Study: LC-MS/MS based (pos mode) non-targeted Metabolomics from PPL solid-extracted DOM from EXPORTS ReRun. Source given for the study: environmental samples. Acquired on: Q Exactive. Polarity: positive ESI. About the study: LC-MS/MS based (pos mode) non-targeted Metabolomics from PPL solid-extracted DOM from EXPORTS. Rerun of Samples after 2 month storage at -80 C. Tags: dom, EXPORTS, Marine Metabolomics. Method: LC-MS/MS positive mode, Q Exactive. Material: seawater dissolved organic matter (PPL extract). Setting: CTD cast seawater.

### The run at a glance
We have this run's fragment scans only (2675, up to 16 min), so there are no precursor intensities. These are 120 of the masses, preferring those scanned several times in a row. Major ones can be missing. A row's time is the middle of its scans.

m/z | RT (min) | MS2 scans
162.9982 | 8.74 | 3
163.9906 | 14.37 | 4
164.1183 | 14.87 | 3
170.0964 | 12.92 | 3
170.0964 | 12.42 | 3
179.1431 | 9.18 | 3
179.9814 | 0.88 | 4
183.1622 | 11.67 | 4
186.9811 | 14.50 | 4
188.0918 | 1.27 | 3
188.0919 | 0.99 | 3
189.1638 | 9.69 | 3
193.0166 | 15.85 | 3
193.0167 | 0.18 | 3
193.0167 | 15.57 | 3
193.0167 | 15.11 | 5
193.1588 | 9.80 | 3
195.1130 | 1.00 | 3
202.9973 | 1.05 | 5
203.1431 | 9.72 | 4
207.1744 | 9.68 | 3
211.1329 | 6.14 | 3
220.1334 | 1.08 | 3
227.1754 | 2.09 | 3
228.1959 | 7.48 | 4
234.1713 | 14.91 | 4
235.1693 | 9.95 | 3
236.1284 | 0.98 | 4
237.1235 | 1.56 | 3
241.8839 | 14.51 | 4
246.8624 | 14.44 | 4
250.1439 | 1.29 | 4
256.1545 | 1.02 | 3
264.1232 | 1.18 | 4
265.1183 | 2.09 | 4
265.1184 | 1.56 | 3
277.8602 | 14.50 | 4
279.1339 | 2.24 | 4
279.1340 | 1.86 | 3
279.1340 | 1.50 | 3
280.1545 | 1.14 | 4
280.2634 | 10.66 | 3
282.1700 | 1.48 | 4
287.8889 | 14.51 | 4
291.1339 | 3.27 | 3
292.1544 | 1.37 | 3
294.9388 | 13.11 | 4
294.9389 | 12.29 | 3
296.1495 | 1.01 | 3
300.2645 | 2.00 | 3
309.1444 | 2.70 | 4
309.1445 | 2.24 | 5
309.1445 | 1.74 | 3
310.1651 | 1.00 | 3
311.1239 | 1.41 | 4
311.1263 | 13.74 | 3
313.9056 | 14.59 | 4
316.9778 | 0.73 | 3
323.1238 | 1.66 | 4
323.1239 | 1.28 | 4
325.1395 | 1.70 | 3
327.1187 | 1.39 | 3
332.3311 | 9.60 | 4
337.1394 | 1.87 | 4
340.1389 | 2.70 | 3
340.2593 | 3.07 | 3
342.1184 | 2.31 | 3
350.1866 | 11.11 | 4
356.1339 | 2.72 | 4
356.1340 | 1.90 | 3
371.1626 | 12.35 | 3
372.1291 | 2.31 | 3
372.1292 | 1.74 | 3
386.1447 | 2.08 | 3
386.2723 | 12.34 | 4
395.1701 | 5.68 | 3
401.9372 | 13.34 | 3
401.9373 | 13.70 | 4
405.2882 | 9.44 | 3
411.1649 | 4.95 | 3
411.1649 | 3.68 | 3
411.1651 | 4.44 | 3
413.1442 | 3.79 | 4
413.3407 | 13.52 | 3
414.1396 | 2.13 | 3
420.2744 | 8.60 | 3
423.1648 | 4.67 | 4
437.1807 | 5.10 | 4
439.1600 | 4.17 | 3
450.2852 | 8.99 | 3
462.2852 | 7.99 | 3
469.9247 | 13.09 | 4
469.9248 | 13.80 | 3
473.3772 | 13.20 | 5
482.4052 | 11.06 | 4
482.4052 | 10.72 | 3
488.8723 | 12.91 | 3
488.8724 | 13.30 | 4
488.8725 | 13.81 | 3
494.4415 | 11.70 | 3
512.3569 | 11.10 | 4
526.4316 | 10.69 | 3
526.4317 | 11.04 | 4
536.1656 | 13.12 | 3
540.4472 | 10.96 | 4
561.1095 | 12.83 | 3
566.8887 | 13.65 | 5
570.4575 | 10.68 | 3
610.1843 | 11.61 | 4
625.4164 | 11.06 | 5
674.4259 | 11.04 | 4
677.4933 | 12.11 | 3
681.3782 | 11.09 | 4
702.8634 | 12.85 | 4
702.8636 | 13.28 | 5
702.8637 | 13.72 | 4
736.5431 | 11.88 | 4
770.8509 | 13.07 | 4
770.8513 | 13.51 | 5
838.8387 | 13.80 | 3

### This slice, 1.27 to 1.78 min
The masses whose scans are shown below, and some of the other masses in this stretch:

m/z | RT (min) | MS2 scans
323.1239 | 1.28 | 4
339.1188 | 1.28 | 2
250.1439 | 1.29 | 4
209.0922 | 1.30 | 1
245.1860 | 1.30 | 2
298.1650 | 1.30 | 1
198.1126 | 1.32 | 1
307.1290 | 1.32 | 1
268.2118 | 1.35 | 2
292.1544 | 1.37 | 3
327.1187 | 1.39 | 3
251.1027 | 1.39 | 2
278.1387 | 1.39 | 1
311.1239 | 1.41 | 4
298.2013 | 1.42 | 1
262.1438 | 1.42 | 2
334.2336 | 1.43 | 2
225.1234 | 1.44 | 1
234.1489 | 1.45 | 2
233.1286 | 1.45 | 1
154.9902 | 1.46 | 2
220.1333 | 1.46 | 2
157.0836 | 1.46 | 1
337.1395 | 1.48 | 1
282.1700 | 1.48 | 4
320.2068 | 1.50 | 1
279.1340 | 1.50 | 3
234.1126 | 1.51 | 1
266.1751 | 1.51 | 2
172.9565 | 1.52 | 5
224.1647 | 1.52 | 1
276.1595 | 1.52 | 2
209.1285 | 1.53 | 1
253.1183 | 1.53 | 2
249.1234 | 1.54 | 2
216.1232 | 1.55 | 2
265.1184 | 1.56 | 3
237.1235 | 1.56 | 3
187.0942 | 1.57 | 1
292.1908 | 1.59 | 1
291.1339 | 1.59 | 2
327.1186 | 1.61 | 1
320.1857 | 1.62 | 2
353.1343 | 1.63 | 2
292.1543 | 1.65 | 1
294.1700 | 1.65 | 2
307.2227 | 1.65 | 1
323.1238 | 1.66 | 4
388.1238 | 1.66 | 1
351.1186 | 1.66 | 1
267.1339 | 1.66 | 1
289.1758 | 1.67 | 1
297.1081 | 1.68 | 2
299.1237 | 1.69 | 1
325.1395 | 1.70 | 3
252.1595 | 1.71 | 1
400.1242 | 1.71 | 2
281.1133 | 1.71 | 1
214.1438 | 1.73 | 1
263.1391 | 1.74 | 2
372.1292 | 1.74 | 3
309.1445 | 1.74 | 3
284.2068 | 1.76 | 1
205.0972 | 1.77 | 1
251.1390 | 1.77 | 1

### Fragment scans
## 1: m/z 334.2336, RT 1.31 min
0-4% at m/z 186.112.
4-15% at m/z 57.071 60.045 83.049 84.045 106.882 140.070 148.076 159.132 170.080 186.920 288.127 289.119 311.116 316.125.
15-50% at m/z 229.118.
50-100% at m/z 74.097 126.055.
Tentative composition C15H32N3O5+. Another ion of the same compound would help confirm this. Estimated probability 0.80.
Assigned peaks: 148.076 C9H10NO+ | 140.070 C7H10NO2+ | 126.055 C6H8NO2+ | 84.045 C4H6NO+ | 83.049 C5H7O+ | 74.097 C4H12N+ | 60.045 C2H6NO+ | 57.071 C4H9+

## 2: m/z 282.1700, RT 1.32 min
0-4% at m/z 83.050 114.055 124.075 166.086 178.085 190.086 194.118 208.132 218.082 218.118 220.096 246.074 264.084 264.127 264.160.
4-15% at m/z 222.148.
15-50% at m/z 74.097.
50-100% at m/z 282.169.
Ion formula C15H24NO4+; adduct and structure open. Estimated probability 0.99.
Assigned peaks: 282.169 precursor | 264.160 C15H22NO3+ | 222.148 C13H20NO2+ | 220.096 C12H14NO3+ | 218.118 C13H16NO2+ | 194.118 C11H16NO2+ | 124.075 C7H10NO+ | 114.055 C5H8NO2+ | 83.050 C5H7O+ | 74.097 C4H12N+

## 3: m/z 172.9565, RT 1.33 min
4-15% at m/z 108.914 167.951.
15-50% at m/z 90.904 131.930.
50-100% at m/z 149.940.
Reads as inorganic or metal-containing ion. Estimated probability 0.80.

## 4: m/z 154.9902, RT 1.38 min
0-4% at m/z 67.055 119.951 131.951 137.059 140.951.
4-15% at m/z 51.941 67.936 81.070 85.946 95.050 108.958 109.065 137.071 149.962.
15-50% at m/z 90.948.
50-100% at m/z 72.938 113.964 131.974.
Reads as inorganic or metal-containing ion. Estimated probability 0.80.

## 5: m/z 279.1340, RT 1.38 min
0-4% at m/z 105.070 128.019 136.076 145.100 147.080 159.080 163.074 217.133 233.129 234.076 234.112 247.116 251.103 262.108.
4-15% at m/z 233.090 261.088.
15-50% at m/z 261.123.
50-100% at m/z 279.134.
C14H19N2O4+; most likely C14H18N2O4 as [M+H]+. No structure assigned.

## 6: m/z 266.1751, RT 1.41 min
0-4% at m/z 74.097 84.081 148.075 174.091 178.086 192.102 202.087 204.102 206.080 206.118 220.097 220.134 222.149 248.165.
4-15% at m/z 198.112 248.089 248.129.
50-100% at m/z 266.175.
C15H24NO3+; most likely C15H23NO3 as [M+H]+. No structure assigned.

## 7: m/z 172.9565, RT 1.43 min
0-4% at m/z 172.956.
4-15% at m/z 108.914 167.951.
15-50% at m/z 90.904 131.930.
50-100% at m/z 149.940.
Reads as inorganic or metal-containing ion. Estimated probability 0.80.

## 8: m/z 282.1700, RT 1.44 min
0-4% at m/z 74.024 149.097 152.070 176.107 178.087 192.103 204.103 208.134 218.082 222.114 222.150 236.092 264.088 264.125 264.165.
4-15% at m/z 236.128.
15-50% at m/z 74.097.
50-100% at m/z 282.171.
C15H24NO4+; most likely C15H23NO4 as [M+H]+. No structure assigned. Estimated probability 0.78.
Assigned peaks: 282.171 precursor | 236.128 C13H18NO3+ | 222.150 C13H20NO2+ | 222.114 C12H16NO3+ | 208.134 C12H18NO2+ | 204.103 C12H14NO2+ | 192.103 C11H14NO2+ | 178.087 C10H12NO2+ | 176.107 C11H14NO+ | 152.070 C8H10NO2+ | 149.097 C10H13O+ | 74.097 C4H12N+ | 74.024 C2H4NO2+

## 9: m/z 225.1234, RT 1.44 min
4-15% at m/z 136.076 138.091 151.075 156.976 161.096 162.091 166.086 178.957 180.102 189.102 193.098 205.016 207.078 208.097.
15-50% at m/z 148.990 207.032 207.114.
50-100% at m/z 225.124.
Tentative composition C11H17N2O3+. Estimated probability 0.87.
Assigned peaks: 225.124 precursor | 208.097 C11H14NO3+ | 207.114 C11H15N2O2+ | 193.098 C10H13N2O2+ | 189.102 C11H13N2O+ | 180.102 C10H14NO2+ | 166.086 C9H12NO2+ | 162.091 C10H12NO+ | 151.075 C9H11O2+ | 138.091 C8H12NO+ | 136.076 C8H10NO+

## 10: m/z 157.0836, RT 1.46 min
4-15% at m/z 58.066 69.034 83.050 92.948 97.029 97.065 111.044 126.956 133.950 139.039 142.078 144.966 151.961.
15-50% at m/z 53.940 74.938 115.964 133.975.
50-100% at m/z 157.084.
By mass alone: 111.044 C6H7O2+, 97.029 C5H5O2+, 83.050 C5H7O+.

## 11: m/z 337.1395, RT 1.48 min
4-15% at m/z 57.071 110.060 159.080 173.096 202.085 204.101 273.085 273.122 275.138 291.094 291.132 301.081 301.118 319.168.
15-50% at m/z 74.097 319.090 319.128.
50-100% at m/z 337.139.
Tentative composition C16H21N2O6+. A better scan would help confirm this.

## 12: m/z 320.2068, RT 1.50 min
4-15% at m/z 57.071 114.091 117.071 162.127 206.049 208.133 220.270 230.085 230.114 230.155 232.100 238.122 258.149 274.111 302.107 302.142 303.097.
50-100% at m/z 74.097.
Tentative composition C15H30NO6+. Another ion of the same compound would help confirm this. Estimated probability 0.60.
Assigned peaks: 230.155 C15H20NO+ | 208.133 C12H18NO2+ | 162.127 C11H16N+ | 117.071 C9H9+ | 114.091 C6H12NO+ | 74.097 C4H12N+ | 57.071 C4H9+

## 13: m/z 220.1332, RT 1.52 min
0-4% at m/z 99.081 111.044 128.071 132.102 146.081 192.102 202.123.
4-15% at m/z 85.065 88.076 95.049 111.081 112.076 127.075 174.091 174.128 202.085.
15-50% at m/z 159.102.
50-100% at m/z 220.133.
C13H18NO2+; most likely C13H17NO2 as [M+H]+. No structure assigned. Estimated probability 0.73.
Assigned peaks: 220.133 precursor | 202.123 C13H16NO+ | 192.102 C11H14NO2+ | 174.128 C12H16N+ | 174.091 C11H12NO+ | 132.102 C6H14NO2+ | 128.071 C6H10NO2+ | 127.075 C7H11O2+ | 112.076 C6H10NO+ | 111.081 C7H11O+ | 111.044 C6H7O2+ | 99.081 C6H11O+ | 95.049 C6H7O+ | 88.076 C4H10NO+ | 85.065 C5H9O+

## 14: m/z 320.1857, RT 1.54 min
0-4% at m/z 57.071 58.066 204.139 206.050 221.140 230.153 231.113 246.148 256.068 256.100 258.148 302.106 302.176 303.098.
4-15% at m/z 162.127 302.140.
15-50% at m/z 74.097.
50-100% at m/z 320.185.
Tentative composition C18H26NO4+. Estimated probability 0.65.
Assigned peaks: 320.185 precursor | 302.176 C18H24NO3+ | 204.139 C13H18NO+ | 162.127 C11H16N+ | 74.097 C4H12N+ | 58.066 C3H8N+ | 57.071 C4H9+

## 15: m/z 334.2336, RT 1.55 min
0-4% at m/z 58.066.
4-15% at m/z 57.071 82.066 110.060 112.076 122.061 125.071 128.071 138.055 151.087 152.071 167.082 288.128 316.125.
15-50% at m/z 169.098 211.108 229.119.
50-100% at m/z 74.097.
By mass alone: 125.071 C6H9N2O+, 110.060 C6H8NO+, 74.097 C4H12N+. Tentative formulas, best first: C15H32N3O5+, score 0.25.

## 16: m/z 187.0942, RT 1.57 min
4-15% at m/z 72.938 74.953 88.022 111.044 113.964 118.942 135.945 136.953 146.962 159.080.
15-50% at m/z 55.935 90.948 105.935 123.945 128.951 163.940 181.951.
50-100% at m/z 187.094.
Ion formula C7H16NaO4+; adduct and structure open. Another ion of the same compound would help confirm this. Much of the strong signal is not assigned to this ion.

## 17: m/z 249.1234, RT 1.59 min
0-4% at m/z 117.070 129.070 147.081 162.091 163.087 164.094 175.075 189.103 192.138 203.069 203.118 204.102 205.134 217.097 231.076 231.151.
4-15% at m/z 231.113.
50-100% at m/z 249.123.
C13H17N2O3+; most likely C13H16N2O3 as [M+H]+. No structure assigned. Estimated probability 0.71.
Assigned peaks: 249.123 precursor | 231.113 C13H15N2O2+ | 205.134 C12H17N2O+ | 204.102 C12H14NO2+ | 203.118 C12H15N2O+ | 189.103 C11H13N2O+ | 175.075 C11H11O2+ | 164.094 C9H12N2O+• | 163.087 C9H11N2O+ | 162.091 C10H12NO+ | 147.081 C10H11O+ | 129.070 C10H9+ | 117.070 C9H9+

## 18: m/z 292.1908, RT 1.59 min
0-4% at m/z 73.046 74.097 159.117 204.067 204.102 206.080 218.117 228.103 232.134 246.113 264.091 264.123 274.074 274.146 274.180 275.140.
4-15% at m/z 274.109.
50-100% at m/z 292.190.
Tentative composition C17H26NO3+.

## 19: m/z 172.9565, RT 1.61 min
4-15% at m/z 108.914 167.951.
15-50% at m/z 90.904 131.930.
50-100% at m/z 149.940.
Reads as inorganic or metal-containing ion. Estimated probability 0.80.

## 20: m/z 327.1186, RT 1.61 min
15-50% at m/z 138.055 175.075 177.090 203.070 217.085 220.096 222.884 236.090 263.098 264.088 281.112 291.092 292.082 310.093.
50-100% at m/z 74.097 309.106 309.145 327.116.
Tentative composition C14H19N2O7+. Estimated probability 0.60.
Candidates for C14H18N2O7 [M+H]+, with the chance of each: Humilixanthin, O=C(O)C1=CC(=CC=NC(CCCO)C(=O)O)CC(C(=O)O)N1: 0.20 | none of these: 0.80
Assigned peaks: 327.116 precursor | 310.093 C14H16NO7+ | 292.082 C14H14NO6+ | 264.088 C13H14NO5+ | 220.096 C12H14NO3+ | 217.085 C13H13O3+ | 203.070 C12H11O3+ | 175.075 C11H11O2+ | 138.055 C7H8NO2+ | 74.097 C4H12N+

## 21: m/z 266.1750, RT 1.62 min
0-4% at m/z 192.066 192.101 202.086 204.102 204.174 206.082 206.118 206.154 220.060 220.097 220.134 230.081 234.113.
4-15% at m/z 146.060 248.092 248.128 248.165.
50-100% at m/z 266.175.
Tentative composition C15H24NO3+.

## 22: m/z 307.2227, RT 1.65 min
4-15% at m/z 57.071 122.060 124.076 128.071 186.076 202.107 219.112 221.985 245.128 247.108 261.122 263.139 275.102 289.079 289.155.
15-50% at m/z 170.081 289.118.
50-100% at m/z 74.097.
By mass alone: 74.097 C4H12N+.

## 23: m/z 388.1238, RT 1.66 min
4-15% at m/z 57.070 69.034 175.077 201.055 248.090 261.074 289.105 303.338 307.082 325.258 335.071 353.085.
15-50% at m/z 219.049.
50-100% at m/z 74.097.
Tentative composition C16H22NO10+. Another ion of the same compound would help confirm this. Estimated probability 0.72.
Assigned peaks: 307.082 C15H15O7+ | 201.055 C12H9O3+ | 175.077 C11H11O2+ | 74.097 C4H12N+ | 69.034 C4H5O+ | 57.070 C4H9+

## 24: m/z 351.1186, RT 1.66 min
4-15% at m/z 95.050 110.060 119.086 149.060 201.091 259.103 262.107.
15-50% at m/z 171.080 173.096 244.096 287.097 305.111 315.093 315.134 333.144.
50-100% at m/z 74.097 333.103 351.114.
By mass alone: 173.096 C12H13O+, 171.080 C12H11O+, 119.086 C9H11+, 110.060 C6H8NO+, 95.050 C6H7O+, 74.097 C4H12N+.

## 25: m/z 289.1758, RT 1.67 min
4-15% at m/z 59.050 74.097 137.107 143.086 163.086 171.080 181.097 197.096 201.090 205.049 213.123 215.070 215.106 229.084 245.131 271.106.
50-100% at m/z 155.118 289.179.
By mass alone: 155.118 C8H15N2O+, 74.097 C4H12N+. Tentative formulas, best first: C13H25N2O5+, score 0.36.

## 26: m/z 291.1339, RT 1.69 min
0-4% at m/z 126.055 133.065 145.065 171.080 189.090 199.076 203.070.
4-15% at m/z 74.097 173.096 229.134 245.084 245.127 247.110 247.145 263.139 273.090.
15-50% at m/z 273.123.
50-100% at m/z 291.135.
C15H19N2O4+; most likely C15H18N2O4 as [M+H]+. No structure assigned. Estimated probability 0.72.
Assigned peaks: 291.135 precursor | 273.123 C15H17N2O3+ | 263.139 C14H19N2O3+ | 247.145 C14H19N2O2+ | 229.134 C14H17N2O+ | 203.070 C12H11O3+ | 199.076 C13H11O2+ | 173.096 C12H13O+ | 171.080 C12H11O+ | 145.065 C10H9O+ | 133.065 C9H9O+ | 126.055 C6H8NO2+ | 74.097 C4H12N+

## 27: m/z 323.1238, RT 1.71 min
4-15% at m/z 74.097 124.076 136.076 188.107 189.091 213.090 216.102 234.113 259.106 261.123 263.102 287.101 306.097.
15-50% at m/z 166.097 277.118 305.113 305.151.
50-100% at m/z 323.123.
Ion formula C15H19N2O6+; adduct and structure open.

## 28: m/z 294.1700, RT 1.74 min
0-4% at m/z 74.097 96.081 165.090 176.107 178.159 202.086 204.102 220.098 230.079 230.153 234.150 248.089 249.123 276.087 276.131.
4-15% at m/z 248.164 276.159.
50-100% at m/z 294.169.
Losses from the precursor: CH2O2 to 248.164, C2H4O2 to 234.150, CH2O2 + H2O to 230.153. By mass alone: 96.081 C6H10N+, 74.097 C4H12N+.

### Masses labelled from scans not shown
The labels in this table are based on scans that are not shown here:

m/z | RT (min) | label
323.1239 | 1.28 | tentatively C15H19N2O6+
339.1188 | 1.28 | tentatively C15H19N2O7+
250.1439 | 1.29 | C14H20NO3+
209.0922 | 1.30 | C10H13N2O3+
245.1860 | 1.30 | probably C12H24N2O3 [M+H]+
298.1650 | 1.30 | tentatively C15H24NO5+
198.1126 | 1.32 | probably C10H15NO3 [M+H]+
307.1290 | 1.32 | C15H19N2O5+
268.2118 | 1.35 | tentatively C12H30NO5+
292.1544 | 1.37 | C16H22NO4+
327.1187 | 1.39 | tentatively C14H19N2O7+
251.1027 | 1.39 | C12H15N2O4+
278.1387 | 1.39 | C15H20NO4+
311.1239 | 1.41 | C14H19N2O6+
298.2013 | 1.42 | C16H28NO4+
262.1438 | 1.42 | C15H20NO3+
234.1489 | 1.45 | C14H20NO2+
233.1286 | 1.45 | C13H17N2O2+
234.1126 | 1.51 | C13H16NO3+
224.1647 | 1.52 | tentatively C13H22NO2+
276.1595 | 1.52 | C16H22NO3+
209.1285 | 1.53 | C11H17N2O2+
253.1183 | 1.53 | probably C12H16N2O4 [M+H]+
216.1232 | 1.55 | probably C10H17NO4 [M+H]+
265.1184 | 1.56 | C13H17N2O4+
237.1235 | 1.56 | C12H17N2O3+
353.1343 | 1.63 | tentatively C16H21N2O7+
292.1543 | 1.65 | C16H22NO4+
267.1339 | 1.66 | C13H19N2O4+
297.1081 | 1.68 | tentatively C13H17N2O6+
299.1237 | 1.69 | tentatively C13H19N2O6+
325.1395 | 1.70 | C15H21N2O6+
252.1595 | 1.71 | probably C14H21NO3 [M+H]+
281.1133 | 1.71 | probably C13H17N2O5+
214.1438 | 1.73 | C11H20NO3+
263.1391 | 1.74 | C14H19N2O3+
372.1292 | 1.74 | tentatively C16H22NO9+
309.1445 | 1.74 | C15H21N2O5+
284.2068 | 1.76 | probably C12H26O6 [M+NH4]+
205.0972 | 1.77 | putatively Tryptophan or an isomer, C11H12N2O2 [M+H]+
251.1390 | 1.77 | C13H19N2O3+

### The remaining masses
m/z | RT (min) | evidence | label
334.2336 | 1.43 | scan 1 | tentatively C15H32N3O5+
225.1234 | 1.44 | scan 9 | tentatively C11H17N2O3+
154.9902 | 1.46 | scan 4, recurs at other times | probably an inorganic or metal-containing ion (perhaps background, or a peak's tail)
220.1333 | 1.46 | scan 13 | probably C13H17NO2 [M+H]+
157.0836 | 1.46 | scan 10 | unlabelled
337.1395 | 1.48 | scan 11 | tentatively C16H21N2O6+
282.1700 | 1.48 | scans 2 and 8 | probably C15H23NO4 [M+H]+
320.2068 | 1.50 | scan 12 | tentatively C15H30NO6+
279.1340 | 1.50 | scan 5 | probably C14H18N2O4 [M+H]+
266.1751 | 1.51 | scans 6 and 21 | probably C15H23NO3 [M+H]+
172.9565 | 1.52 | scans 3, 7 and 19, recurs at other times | probably an inorganic or metal-containing ion (perhaps background, or a peak's tail)
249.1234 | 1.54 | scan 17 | probably C13H16N2O3 [M+H]+
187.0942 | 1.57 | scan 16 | probably C7H16NaO4+ (the spectrum may be mixed)
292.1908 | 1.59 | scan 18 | tentatively C17H26NO3+
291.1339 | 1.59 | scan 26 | probably C15H18N2O4 [M+H]+
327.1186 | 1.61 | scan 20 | tentatively C14H19N2O7+
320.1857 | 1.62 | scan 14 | tentatively C18H26NO4+
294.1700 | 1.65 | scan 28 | unlabelled
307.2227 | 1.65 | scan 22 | unlabelled
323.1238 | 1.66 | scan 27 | probably C15H19N2O6+
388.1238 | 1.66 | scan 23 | tentatively C16H22NO10+
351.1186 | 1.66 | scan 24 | unlabelled
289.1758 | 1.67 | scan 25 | unlabelled
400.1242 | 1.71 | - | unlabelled